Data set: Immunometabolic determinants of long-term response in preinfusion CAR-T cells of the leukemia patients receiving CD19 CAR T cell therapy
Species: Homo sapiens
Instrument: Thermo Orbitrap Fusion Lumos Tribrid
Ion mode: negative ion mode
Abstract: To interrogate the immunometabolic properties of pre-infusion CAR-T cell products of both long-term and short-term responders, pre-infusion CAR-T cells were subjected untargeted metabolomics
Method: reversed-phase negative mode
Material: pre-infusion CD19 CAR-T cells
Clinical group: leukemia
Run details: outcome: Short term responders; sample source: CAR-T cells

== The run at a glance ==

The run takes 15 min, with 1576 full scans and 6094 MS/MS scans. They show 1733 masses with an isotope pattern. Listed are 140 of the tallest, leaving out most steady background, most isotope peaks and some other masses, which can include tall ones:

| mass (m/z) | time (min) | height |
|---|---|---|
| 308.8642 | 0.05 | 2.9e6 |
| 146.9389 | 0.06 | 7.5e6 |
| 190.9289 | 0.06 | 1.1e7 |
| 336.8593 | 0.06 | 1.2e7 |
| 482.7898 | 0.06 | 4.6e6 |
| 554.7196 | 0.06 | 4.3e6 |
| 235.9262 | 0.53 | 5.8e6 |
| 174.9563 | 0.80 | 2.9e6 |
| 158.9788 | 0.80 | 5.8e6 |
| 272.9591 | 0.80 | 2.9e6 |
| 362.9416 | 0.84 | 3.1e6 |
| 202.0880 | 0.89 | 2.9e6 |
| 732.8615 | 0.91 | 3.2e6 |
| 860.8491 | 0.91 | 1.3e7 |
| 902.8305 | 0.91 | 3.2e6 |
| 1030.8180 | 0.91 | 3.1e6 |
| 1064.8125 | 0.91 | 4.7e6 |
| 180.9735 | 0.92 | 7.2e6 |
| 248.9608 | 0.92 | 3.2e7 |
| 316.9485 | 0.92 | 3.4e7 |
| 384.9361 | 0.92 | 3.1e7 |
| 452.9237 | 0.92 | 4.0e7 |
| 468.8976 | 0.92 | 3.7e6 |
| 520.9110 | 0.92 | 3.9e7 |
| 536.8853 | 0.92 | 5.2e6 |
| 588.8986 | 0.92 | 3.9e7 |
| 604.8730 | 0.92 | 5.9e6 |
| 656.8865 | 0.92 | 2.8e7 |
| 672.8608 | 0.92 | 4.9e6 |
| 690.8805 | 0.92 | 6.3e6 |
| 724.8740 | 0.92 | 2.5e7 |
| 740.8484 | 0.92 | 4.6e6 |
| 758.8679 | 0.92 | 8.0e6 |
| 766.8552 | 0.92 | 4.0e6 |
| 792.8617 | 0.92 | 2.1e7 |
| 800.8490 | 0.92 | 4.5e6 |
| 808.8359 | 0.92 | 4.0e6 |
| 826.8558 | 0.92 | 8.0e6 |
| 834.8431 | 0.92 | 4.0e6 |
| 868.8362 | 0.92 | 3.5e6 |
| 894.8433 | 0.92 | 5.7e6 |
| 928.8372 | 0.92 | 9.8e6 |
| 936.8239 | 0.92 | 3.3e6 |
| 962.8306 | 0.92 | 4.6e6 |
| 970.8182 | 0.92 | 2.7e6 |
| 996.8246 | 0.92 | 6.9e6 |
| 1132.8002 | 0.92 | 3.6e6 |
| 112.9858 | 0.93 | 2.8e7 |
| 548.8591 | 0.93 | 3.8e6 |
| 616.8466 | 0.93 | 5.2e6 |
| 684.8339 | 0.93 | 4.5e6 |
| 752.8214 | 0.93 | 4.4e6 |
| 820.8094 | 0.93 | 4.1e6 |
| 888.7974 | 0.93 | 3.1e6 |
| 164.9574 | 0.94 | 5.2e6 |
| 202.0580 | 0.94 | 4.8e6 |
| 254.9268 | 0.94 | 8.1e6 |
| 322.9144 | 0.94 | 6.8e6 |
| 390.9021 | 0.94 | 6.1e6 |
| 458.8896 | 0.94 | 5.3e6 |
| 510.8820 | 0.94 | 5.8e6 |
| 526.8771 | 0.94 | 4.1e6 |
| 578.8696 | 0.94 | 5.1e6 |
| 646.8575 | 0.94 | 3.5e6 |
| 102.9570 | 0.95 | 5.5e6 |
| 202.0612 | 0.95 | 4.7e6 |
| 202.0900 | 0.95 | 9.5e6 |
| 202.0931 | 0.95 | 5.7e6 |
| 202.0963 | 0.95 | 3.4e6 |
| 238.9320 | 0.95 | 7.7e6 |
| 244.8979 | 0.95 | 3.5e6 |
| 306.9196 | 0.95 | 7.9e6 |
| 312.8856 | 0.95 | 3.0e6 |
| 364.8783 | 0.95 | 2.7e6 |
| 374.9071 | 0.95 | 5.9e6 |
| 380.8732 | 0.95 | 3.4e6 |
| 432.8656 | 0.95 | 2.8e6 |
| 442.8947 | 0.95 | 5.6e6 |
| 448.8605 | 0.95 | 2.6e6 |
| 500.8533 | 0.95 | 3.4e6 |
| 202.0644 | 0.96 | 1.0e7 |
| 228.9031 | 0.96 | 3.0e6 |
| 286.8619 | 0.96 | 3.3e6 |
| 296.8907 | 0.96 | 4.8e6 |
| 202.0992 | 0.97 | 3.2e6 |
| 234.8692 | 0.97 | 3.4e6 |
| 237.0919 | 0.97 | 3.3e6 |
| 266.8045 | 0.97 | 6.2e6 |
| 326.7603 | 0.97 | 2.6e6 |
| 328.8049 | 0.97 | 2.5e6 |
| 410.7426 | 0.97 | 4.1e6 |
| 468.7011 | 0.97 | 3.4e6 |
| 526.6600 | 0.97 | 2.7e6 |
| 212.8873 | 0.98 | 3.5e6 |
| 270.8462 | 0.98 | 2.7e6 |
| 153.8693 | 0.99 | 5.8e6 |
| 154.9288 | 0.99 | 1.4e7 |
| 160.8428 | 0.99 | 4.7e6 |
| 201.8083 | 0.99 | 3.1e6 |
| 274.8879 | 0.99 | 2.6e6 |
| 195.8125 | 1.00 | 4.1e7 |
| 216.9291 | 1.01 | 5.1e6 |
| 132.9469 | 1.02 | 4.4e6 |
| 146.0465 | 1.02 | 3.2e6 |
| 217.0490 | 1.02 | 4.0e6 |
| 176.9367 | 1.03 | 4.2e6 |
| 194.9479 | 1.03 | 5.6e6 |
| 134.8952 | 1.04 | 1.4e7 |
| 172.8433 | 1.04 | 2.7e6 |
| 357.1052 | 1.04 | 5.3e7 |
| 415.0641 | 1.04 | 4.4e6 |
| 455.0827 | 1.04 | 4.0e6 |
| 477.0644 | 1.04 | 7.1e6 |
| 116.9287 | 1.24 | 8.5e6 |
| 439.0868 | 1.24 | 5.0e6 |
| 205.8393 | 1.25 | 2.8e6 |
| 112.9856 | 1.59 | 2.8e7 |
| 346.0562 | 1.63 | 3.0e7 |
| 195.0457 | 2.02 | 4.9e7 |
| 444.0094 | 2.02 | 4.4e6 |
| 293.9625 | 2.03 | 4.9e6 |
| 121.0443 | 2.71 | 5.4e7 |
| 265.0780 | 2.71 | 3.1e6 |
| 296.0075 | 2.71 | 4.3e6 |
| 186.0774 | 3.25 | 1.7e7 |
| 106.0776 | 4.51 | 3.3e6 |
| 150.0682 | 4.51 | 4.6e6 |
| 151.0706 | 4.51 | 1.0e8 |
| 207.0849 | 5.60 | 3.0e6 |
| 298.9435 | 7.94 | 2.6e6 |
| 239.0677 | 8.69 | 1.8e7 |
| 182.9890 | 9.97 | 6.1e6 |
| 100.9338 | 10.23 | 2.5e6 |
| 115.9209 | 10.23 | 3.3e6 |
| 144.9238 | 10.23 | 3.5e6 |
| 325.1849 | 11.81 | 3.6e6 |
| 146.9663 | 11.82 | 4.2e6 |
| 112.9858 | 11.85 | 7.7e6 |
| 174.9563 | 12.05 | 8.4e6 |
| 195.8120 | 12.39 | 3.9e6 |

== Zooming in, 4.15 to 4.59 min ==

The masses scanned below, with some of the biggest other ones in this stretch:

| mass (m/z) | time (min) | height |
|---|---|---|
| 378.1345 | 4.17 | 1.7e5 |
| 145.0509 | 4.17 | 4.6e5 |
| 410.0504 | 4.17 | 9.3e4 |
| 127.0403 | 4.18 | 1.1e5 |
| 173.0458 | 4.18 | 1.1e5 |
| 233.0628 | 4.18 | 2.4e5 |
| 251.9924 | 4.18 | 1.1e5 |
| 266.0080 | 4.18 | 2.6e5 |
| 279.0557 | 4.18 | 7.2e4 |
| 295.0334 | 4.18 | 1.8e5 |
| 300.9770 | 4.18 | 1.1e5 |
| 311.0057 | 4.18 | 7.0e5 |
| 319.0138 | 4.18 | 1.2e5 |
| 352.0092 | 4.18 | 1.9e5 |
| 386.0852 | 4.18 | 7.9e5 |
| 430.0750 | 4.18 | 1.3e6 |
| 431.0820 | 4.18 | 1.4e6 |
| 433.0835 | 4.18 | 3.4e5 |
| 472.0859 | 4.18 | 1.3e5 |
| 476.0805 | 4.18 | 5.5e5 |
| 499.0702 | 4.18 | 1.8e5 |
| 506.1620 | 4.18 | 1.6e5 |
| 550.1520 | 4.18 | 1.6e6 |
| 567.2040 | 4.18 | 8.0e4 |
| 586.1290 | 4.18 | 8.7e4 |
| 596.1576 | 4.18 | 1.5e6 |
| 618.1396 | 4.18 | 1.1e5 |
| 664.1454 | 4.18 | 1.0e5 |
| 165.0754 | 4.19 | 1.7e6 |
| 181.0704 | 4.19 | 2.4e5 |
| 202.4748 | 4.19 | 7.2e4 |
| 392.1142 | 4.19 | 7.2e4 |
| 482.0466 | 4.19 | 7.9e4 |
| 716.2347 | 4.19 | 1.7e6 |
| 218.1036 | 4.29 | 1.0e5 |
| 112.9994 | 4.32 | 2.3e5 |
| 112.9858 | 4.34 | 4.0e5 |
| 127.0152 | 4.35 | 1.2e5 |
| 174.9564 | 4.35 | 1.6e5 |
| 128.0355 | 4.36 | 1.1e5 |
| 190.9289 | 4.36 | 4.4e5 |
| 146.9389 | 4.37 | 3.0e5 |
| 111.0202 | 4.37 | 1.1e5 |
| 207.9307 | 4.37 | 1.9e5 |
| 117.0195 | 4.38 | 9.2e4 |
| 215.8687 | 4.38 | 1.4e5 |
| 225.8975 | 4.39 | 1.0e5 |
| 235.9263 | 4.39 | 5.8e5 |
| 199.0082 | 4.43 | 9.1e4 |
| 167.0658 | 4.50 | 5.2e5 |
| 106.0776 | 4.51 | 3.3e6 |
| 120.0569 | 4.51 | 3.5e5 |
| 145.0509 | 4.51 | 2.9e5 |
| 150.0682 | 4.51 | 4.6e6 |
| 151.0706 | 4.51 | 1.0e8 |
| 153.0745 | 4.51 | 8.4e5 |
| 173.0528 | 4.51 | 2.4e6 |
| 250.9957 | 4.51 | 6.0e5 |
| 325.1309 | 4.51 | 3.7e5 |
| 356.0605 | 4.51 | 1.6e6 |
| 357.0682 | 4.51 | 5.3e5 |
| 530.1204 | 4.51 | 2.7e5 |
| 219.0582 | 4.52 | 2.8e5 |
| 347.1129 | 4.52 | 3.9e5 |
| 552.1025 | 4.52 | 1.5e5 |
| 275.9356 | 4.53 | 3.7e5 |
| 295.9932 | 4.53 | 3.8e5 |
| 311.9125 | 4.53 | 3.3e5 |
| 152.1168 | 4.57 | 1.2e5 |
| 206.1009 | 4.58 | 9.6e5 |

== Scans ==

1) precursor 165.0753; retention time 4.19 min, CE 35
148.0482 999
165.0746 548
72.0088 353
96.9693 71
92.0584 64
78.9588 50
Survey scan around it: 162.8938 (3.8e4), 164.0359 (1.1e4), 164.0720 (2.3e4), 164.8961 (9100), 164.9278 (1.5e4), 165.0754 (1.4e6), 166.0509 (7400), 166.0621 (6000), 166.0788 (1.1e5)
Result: Mass differences fit NH3 to 148.0482.

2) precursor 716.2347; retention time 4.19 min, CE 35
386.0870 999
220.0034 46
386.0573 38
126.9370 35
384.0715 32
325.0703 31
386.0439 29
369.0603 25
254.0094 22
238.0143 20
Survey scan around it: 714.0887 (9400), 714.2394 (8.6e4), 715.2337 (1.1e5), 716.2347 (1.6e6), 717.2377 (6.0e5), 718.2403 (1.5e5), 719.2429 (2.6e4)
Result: Ranked ion formulas (unconfirmed): C38H38NO13-, score 0.51. Top candidate: [M-H]- of C38H39NO13.

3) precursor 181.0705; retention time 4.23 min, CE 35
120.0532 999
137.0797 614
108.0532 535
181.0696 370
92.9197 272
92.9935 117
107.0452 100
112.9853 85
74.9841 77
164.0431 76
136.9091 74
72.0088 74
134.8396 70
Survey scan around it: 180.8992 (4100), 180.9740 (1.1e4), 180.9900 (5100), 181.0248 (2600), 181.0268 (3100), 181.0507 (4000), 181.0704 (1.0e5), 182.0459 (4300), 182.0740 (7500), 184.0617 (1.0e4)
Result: Mass differences fit CO2 to 137.0797.

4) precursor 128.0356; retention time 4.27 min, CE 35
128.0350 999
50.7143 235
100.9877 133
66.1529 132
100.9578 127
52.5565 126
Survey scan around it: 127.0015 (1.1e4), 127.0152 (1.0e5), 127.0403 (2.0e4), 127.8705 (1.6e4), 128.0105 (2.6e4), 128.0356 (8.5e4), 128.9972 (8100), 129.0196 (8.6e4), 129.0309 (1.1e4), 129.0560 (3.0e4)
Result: Ion formula C5H6NO3-; adduct and structure open. This scan alone may not settle the call.

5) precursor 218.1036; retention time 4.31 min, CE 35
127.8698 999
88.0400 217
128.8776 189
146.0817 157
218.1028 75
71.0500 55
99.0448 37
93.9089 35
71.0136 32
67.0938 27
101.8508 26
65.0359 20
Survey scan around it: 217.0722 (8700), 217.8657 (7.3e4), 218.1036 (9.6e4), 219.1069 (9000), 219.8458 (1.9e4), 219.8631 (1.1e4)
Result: Ion formula C9H16NO5-; adduct and structure open. Much of the strong signal is not assigned to this ion.

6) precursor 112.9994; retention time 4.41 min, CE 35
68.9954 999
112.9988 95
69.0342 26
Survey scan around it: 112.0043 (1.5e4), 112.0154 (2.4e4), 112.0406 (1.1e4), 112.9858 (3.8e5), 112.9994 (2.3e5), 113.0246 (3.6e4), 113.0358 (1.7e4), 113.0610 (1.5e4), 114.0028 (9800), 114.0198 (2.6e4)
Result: Ion formula C3HN2O3-; adduct and structure open. Much of the strong signal is not assigned to this ion. The spectrum may be mixed.

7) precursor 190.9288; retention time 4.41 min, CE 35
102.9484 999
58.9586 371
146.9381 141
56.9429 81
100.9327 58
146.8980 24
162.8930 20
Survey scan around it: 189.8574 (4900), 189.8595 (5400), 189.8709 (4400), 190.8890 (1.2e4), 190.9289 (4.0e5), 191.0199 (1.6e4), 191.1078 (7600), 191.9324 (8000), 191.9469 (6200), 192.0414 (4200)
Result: Likely inorganic or metal-containing ion. Confidence 0.80.

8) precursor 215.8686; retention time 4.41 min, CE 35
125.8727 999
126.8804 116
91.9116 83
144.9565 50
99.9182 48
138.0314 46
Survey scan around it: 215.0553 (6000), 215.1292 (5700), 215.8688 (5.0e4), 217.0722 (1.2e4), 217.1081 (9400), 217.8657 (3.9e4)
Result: Likely inorganic or metal-containing ion. Confidence 0.80.

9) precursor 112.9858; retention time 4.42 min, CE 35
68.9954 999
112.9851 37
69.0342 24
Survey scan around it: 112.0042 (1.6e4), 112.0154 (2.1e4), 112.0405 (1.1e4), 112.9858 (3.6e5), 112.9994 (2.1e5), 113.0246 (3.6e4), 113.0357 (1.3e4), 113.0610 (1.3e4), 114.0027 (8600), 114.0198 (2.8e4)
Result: Likely Trifluoroacetic acid, O=C(O)C(F)(F)F (C2HF3O2, [M-H]-). Confidence 0.77. Class: Carboxylic acids and derivatives. This scan alone may not settle the call.
Peak assignments: 112.9851 precursor | 68.9954 CF3-
Structure candidates for C2HF3O2 [M-H]-, most likely first: 0.77 Trifluoroacetic acid, O=C(O)C(F)(F)F | 0.23 not listed

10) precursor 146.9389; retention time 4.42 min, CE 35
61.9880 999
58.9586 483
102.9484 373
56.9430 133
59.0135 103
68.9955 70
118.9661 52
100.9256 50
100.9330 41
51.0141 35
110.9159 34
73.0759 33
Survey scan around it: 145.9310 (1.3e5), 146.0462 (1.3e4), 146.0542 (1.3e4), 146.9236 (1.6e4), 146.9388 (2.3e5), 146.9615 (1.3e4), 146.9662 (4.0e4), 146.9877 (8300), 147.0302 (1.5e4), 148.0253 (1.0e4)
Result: Likely inorganic or metal-containing ion. Confidence 0.80.

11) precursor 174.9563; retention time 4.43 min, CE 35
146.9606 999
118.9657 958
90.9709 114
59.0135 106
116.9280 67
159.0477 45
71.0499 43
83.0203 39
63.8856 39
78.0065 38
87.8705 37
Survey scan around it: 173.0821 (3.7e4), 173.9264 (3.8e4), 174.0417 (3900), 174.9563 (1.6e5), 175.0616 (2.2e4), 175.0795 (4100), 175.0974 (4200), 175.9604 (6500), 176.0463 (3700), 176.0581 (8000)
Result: Reads as calcium adduct ion (CaC3H3O6-). Confidence 0.89.

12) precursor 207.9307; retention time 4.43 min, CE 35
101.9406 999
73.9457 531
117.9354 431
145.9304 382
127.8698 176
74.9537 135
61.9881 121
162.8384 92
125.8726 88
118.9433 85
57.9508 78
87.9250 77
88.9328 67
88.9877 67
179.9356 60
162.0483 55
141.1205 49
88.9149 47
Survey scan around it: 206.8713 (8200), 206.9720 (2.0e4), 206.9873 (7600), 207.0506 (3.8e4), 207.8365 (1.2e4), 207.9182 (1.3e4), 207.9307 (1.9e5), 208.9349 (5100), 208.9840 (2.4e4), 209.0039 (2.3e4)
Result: Likely inorganic or metal-containing ion. Confidence 0.80.

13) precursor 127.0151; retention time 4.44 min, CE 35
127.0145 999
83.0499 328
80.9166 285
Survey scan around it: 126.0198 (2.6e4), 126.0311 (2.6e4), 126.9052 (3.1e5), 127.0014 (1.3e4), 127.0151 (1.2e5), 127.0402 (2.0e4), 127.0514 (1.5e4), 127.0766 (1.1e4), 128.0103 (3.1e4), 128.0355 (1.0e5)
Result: Ion C4H3N2O3-, likely [M-H]- of C4H4N2O3; structure open. The spectrum may be mixed.

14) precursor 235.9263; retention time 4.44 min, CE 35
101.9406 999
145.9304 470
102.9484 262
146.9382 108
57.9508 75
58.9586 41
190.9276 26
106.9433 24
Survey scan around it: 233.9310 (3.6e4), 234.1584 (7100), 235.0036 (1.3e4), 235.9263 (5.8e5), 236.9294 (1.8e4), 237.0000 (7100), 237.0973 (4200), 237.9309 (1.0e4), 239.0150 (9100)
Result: Likely inorganic or metal-containing ion. Confidence 0.80.

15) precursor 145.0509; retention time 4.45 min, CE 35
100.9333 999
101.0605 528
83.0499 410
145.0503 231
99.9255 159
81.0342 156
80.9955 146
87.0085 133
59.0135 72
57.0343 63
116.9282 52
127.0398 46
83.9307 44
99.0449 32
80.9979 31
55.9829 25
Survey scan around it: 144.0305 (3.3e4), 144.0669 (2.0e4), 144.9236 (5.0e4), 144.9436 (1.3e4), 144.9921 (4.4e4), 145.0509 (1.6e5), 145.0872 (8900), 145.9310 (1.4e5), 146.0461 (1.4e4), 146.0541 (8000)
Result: Ion formula C6H9O4-; adduct and structure open.

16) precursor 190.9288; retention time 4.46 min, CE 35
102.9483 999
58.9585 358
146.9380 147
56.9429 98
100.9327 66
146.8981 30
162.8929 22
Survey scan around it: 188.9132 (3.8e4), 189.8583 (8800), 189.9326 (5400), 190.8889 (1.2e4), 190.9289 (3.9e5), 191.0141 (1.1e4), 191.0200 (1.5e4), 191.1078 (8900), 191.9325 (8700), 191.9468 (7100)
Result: Likely inorganic or metal-containing ion. Confidence 0.80.

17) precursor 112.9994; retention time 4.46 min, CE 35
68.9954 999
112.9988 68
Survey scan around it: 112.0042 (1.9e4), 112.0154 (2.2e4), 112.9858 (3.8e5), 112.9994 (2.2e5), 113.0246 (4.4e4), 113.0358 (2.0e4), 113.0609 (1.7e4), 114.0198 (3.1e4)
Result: Ion formula C3HN2O3-; adduct and structure open. Much of the strong signal is not assigned to this ion. The spectrum may be mixed.

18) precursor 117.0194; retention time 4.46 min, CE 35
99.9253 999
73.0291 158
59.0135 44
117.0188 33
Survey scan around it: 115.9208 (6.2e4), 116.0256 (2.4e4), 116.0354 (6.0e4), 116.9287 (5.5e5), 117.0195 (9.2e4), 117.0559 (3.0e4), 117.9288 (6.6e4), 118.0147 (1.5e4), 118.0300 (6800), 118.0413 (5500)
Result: Ion C4H5O4-, likely [M-H]- of C4H6O4; structure open. The spectrum may be mixed.

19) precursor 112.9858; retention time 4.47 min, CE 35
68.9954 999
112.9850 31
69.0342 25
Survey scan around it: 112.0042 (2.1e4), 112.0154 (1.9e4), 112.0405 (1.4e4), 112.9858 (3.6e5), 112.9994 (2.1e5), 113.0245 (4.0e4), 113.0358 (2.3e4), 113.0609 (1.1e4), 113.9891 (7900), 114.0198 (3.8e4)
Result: Likely Trifluoroacetic acid, O=C(O)C(F)(F)F (C2HF3O2, [M-H]-). This scan alone may not settle the call. Confidence 0.77.
Peak assignments: 112.9850 precursor | 68.9954 CF3-
Structure candidates for C2HF3O2 [M-H]-, most likely first: 0.77 Trifluoroacetic acid, O=C(O)C(F)(F)F | 0.23 not listed

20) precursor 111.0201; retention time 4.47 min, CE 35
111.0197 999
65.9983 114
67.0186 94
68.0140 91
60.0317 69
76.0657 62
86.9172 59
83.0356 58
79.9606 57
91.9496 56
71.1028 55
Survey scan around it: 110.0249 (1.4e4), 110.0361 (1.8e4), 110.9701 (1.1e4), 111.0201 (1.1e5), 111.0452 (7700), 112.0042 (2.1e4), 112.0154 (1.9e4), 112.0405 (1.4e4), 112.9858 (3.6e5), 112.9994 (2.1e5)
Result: Ion C4H3N2O2-, likely [M-H]- of C4H4N2O2; structure open.

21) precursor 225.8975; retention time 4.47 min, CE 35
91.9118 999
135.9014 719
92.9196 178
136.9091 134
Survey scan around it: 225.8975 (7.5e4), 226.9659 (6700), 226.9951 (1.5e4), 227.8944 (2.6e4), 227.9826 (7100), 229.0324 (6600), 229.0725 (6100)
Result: Likely inorganic or metal-containing ion. Confidence 0.80.

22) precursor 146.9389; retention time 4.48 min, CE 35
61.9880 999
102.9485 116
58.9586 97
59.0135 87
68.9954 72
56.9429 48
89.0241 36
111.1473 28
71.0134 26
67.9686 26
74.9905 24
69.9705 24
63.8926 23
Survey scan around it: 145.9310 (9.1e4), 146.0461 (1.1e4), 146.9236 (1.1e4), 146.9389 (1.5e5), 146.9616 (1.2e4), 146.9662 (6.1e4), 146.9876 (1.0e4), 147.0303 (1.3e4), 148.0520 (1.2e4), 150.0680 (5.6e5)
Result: Likely inorganic or metal-containing ion. This scan alone may not settle the call. Confidence 0.78.

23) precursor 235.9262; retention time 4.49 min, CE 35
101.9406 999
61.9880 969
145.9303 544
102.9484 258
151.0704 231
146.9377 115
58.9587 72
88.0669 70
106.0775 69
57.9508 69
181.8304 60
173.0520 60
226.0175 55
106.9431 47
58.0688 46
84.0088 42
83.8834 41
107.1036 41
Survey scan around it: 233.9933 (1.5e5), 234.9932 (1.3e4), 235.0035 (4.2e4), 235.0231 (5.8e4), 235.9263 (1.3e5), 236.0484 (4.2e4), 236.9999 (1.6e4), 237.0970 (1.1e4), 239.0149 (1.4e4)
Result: Likely inorganic or metal-containing ion. Confidence 0.80.

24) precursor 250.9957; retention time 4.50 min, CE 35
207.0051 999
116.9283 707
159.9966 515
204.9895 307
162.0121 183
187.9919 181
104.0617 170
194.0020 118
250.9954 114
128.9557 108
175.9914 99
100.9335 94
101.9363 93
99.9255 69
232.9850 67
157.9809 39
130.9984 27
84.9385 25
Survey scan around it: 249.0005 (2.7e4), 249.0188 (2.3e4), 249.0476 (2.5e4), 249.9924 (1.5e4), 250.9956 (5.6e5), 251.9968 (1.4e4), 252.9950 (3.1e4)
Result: Mass differences fit CO2 to 207.0051, CH2O2 to 204.9895.

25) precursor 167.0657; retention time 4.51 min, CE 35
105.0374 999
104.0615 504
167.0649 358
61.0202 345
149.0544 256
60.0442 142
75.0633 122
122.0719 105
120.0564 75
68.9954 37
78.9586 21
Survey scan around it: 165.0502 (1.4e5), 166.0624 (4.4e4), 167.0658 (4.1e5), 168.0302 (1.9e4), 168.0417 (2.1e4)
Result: Mass differences fit H2O to 149.0544.

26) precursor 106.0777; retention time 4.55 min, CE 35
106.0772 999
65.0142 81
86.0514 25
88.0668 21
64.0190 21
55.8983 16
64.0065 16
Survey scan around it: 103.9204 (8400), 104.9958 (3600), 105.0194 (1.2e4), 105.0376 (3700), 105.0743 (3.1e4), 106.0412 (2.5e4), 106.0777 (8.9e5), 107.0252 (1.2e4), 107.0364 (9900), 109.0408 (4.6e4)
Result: Mass differences fit H2O to 88.0668.

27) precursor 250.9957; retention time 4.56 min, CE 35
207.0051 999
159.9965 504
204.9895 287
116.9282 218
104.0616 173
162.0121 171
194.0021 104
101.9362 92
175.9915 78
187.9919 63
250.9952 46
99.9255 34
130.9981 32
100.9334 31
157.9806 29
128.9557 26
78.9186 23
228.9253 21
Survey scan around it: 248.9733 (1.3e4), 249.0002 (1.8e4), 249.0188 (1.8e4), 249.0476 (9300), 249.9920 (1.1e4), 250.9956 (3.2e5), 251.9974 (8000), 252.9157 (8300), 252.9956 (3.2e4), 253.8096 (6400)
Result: Mass differences fit CO2 to 207.0051, CH2O2 to 204.9895.

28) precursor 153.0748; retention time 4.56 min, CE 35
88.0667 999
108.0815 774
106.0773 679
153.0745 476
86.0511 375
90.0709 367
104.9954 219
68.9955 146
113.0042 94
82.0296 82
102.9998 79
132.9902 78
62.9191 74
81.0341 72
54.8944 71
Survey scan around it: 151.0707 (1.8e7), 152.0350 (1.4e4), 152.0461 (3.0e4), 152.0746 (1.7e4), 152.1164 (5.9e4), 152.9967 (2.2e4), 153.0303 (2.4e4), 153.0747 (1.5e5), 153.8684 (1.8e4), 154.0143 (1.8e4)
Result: No confident match or formula.

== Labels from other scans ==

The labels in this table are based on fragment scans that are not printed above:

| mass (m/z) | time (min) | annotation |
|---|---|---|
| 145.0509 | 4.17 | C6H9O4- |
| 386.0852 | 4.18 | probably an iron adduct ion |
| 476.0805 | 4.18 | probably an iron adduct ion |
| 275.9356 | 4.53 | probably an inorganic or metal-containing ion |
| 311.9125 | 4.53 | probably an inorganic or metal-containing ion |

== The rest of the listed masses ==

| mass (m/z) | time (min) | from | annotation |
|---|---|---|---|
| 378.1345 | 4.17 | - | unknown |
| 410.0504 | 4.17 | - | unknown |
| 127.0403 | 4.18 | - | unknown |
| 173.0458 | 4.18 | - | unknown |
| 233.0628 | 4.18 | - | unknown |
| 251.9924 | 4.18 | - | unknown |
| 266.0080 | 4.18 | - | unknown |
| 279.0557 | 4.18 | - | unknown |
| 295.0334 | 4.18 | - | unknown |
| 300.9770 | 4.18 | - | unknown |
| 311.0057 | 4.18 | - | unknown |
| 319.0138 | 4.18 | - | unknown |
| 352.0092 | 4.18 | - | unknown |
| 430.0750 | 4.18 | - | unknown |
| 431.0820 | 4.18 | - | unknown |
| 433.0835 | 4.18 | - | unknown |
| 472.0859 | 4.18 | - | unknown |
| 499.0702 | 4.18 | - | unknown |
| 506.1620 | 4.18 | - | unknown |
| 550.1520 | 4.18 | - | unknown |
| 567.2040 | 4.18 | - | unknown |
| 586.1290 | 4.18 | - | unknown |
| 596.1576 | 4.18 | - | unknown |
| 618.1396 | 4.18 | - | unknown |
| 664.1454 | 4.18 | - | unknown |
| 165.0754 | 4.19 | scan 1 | unknown |
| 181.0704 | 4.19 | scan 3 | unknown |
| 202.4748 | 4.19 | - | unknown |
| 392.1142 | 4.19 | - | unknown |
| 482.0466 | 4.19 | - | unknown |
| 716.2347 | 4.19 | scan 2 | unknown |
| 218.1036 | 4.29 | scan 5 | probably C9H16NO5- (the spectrum may be mixed) |
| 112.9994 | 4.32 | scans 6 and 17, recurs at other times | probably C3HN2O3- (the spectrum may be mixed) (perhaps background, or a peak's tail) |
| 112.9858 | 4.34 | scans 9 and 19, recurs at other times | likely Trifluoroacetic acid, C2HF3O2 [M-H]-, usually a lab contaminant (perhaps background, or a peak's tail) |
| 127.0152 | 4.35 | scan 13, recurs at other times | probably C4H4N2O3 [M-H]- (the spectrum may be mixed) (perhaps background, or a peak's tail) |
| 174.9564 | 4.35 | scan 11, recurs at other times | probably a calcium adduct ion (perhaps background, or a peak's tail) |
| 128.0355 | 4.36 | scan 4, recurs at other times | probably C5H6NO3- (perhaps background, or a peak's tail) |
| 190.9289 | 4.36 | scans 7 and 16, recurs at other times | probably an inorganic or metal-containing ion (perhaps background, or a peak's tail) |
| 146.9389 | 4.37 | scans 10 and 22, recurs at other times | probably an inorganic or metal-containing ion (perhaps background, or a peak's tail) |
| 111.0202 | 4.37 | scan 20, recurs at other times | probably C4H4N2O2 [M-H]- (perhaps background, or a peak's tail) |
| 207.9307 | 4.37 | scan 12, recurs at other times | probably an inorganic or metal-containing ion (perhaps background, or a peak's tail) |
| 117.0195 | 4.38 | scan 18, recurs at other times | probably C4H6O4 [M-H]- (the spectrum may be mixed) (perhaps background, or a peak's tail) |
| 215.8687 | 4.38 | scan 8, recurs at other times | probably an inorganic or metal-containing ion (perhaps background, or a peak's tail) |
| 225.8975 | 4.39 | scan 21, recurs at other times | probably an inorganic or metal-containing ion (perhaps background, or a peak's tail) |
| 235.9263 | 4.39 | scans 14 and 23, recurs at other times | probably an inorganic or metal-containing ion (perhaps background, or a peak's tail) |
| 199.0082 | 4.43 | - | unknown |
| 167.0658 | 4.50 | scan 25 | unknown |
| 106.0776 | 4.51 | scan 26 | unknown |
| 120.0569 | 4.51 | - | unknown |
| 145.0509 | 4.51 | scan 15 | probably C6H9O4- |
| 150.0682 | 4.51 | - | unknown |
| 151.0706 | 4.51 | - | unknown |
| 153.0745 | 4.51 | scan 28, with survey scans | probably an isotope peak of 151.0706 |
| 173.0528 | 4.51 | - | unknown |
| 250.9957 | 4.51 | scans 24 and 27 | unknown |
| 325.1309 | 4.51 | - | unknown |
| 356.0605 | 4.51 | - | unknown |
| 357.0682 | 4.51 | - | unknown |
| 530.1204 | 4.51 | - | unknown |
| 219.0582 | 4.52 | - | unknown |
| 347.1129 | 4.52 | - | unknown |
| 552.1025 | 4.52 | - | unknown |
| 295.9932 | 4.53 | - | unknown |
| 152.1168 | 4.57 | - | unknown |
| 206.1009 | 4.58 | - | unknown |